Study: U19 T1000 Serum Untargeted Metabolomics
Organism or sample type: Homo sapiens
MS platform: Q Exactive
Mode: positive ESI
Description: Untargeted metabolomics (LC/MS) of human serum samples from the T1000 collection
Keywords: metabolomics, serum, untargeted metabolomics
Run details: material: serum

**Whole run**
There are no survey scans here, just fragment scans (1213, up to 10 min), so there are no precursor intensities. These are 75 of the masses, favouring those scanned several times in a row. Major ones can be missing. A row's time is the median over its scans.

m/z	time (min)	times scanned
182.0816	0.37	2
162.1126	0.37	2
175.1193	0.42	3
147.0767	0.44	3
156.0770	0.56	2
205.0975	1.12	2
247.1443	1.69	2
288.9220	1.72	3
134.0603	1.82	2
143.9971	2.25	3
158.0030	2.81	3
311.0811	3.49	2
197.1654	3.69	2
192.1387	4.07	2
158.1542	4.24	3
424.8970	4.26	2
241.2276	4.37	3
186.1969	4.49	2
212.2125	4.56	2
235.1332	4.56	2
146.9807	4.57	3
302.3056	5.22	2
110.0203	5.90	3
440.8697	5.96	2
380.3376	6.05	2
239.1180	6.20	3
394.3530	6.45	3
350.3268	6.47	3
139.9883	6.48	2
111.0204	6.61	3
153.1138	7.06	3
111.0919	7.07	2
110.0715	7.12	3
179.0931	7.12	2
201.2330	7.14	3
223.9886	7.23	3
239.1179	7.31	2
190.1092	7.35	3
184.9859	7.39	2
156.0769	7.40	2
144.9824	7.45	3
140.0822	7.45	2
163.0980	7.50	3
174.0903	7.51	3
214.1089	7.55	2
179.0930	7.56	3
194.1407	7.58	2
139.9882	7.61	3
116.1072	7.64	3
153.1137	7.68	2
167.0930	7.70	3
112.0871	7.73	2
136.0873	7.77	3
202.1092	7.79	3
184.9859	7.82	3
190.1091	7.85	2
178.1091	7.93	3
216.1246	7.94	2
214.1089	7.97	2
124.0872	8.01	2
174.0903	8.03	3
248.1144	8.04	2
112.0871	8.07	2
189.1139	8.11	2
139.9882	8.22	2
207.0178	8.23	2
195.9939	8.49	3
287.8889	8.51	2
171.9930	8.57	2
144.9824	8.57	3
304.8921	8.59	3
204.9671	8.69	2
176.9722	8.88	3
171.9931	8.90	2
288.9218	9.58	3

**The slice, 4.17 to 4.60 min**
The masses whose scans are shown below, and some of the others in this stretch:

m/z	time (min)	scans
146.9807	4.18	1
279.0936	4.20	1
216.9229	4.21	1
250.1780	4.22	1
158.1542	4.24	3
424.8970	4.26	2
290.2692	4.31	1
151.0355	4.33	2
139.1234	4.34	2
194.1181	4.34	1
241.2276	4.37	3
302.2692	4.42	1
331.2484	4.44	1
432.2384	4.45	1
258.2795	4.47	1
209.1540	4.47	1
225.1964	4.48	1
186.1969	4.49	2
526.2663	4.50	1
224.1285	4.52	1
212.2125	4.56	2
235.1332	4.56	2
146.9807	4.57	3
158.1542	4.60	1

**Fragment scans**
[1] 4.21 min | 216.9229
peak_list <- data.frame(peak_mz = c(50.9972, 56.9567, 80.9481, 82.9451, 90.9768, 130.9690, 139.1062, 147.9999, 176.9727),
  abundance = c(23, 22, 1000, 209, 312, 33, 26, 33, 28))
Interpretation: Likely salt cluster ion: C2O2ClF3Na3+. Estimated probability 0.97.

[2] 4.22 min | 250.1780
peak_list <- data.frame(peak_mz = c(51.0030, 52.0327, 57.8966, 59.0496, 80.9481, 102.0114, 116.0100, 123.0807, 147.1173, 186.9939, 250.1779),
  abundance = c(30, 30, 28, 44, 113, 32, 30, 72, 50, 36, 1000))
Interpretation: The ion is C13H25NNaO2+. Another ion of the same compound would help confirm this.

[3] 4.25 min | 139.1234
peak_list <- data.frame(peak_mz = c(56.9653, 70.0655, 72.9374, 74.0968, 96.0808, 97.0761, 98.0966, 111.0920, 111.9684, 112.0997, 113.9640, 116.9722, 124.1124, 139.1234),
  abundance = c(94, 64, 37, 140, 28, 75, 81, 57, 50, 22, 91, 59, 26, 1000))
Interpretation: Ion formula probably C8H15N2+. This scan alone may not settle the call. Estimated probability 0.72.
Annotated peaks: m/z 139.1234 C8H15N2+ (precursor) | m/z 111.0920 C6H11N2+ loss of C2H4 | m/z 98.0966 C6H12N+ loss of C2H3N | m/z 97.0761 C5H9N2+ loss of C3H6 | m/z 96.0808 C6H10N+ loss of C2H5N | m/z 74.0968 C4H12N+ loss of C4H3N | m/z 70.0655 C4H8N+ loss of C4H7N

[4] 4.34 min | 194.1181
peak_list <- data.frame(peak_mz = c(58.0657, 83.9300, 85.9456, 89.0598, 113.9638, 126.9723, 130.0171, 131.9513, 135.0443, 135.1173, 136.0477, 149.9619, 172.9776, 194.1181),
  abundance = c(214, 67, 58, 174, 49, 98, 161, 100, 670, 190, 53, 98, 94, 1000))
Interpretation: Ion formula probably C11H16NO2+. Estimated probability 0.66.
Annotated peaks: m/z 194.1181 C11H16NO2+ (precursor) | m/z 135.1173 C10H15+ loss of CHNO2 | m/z 135.0443 C8H7O2+ loss of C3H9N | m/z 58.0657 C3H8N+
Possible structures for C11H16NO2 [M]+ (probability): (3-carboxyphenyl)methyl-trimethylazanium, C[N+](C)(C)Cc1cccc(C(=O)O)c1 (0.39) | (4-carboxyphenyl)methyl-trimethylazanium, C[N+](C)(C)Cc1ccc(C(=O)O)cc1 (0.05) | other (0.56)

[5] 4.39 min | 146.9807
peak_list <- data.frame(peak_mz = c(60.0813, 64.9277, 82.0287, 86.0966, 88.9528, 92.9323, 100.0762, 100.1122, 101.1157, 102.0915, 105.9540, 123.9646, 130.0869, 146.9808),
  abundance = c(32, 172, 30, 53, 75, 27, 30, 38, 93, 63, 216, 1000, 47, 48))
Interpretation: Reads as inorganic or metal-containing ion. Estimated probability 0.80.

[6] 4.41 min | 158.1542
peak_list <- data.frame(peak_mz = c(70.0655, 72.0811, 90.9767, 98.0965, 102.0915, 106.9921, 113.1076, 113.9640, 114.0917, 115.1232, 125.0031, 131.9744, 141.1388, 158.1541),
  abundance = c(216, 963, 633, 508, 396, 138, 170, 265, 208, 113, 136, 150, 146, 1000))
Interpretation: Likely formula C9H19NO ([M+H]+, ion C9H20NO+). Estimated probability 0.89.
Annotated peaks: m/z 158.1541 C9H20NO+ (precursor) | m/z 114.0917 C6H12NO+ loss of C3H8 | m/z 102.0915 C5H12NO+ loss of C4H8 | m/z 98.0965 C6H12N+ loss of C3H8O | m/z 72.0811 C4H10N+ loss of C5H10O | m/z 70.0655 C4H8N+ loss of C5H12O
Possible structures for C9H19NO [M+H]+ (probability): N-(2-methylpropyl)pentanamide, CCCCC(=O)NCC(C)C (0.11) | 3-methyl-N-(2-methylpropyl)butanamide, CC(C)CNC(=O)CC(C)C (0.08) | N,N-dibutylformamide, CCCCN(C=O)CCCC (0.04) | other (0.77)

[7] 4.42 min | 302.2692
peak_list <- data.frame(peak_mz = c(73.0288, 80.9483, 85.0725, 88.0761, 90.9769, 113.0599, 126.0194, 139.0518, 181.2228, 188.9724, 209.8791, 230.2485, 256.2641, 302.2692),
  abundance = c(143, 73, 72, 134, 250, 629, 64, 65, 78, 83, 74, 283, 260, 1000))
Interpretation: Ion formula probably C17H36NO3+. Estimated probability 0.60.
Annotated peaks: m/z 302.2692 C17H36NO3+ (precursor) | m/z 256.2641 C16H34NO+ loss of CH2O2 | m/z 230.2485 C14H32NO+ loss of C3H4O2 | m/z 113.0599 C6H9O2+ | m/z 88.0761 C4H10NO+ | m/z 73.0288 C3H5O2+

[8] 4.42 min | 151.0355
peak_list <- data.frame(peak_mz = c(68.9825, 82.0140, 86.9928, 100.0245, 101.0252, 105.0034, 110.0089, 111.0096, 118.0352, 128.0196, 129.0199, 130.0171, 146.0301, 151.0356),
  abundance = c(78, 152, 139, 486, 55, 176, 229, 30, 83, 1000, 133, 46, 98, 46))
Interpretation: Likely magnesium adduct ion: MgC5H7N2O2+. Estimated probability 0.79.

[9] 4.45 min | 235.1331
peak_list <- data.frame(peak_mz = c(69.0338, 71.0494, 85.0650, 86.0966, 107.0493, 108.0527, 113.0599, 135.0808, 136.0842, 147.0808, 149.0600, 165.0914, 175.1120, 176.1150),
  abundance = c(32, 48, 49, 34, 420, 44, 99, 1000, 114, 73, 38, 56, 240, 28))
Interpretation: Likely formula C14H18O3 ([M+H]+, ion C14H19O3+). Estimated probability 0.83.
Annotated peaks: m/z 175.1120 C12H15O+ loss of C2H4O2 | m/z 165.0914 C10H13O2+ loss of C4H6O | m/z 147.0808 C10H11O+ loss of C4H8O2 | m/z 135.0808 C9H11O+ | m/z 113.0599 C6H9O2+ | m/z 107.0493 C7H7O+ | m/z 85.0650 C5H9O+ | m/z 71.0494 C4H7O+

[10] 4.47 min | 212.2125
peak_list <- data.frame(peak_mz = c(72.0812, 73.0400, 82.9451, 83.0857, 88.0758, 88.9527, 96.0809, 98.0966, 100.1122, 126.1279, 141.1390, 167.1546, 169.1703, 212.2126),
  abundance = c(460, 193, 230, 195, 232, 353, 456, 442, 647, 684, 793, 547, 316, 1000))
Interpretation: Ion formula probably C12H26N3+. Estimated probability 0.88.
Annotated peaks: m/z 212.2126 C12H26N3+ (precursor) | m/z 169.1703 C10H21N2+ loss of C2H5N | m/z 167.1546 C10H19N2+ loss of C2H7N | m/z 141.1390 C8H17N2+ loss of C4H9N | m/z 126.1279 C8H16N+ loss of C4H10N2 | m/z 100.1122 C6H14N+ | m/z 98.0966 C6H12N+ | m/z 96.0809 C6H10N+ | m/z 83.0857 C6H11+ | m/z 72.0812 C4H10N+

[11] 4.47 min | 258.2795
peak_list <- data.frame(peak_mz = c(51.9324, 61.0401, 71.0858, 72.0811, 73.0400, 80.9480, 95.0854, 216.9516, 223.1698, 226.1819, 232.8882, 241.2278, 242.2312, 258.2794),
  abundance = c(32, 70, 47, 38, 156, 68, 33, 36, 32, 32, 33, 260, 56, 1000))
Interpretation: Ion formula probably C16H36NO+. This scan alone may not settle the call.

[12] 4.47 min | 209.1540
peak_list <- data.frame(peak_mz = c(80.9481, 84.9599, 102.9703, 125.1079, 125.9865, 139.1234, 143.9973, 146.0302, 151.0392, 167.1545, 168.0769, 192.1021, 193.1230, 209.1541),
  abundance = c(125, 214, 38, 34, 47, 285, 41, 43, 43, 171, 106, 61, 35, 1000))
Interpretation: Ion formula probably C13H21O2+. Another ion of the same compound would help confirm this.

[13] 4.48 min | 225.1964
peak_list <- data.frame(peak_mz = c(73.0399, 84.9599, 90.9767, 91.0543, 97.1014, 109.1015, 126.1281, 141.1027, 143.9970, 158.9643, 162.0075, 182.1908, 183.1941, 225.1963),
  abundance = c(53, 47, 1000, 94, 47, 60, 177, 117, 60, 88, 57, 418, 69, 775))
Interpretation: The ion is C13H25N2O+. This scan alone may not settle the call.

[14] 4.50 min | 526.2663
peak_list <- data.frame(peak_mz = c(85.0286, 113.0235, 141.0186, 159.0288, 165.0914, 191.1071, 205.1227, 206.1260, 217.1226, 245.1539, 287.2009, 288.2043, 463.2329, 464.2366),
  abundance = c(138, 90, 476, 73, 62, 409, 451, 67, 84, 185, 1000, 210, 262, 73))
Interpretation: Likely formula C26H36O10 ([M+NH4]+, ion C26H40NO10+). Estimated probability 0.88.
Annotated peaks: m/z 463.2329 C25H35O8+ loss of CH5NO2 | m/z 287.2009 C19H27O2+ | m/z 245.1539 C16H21O2+ | m/z 217.1226 C14H17O2+ | m/z 205.1227 C13H17O2+ | m/z 191.1071 C12H15O2+ | m/z 165.0914 C10H13O2+ | m/z 159.0288 C6H7O5+ | m/z 141.0186 C6H5O4+ | m/z 113.0235 C5H5O3+ | m/z 85.0286 C4H5O2+

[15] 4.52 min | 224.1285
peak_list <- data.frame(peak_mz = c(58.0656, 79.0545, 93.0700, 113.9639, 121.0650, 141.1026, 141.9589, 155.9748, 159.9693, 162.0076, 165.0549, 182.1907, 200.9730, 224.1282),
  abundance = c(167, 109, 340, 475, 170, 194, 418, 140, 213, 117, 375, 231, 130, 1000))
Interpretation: The ion is C12H18NO3+.

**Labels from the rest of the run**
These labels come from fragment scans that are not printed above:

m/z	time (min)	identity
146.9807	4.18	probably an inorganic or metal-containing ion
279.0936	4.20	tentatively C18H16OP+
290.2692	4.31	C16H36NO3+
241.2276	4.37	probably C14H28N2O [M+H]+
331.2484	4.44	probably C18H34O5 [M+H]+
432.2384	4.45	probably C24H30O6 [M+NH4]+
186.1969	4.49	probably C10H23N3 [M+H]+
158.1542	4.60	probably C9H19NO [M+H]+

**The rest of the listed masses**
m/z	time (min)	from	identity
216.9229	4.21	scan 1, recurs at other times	probably a salt cluster ion (perhaps background, or a peak's tail)
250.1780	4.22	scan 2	probably C13H25NNaO2+
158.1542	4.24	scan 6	probably C9H19NO [M+H]+
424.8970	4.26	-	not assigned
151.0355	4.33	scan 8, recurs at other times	probably a magnesium adduct ion (perhaps background, or a peak's tail)
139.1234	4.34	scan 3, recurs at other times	tentatively C8H15N2+ (perhaps background, or a peak's tail)
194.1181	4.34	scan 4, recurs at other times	tentatively C11H16NO2+ (perhaps background, or a peak's tail)
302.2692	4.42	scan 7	tentatively C17H36NO3+
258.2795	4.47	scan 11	tentatively C16H36NO+
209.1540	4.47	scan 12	tentatively C13H21O2+
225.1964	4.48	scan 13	probably C13H25N2O+
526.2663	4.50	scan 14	probably C26H36O10 [M+NH4]+
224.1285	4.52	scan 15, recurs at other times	probably C12H18NO3+ (perhaps background, or a peak's tail)
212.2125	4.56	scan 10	tentatively C12H26N3+
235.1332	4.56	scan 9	probably C14H18O3 [M+H]+
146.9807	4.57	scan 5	probably an inorganic or metal-containing ion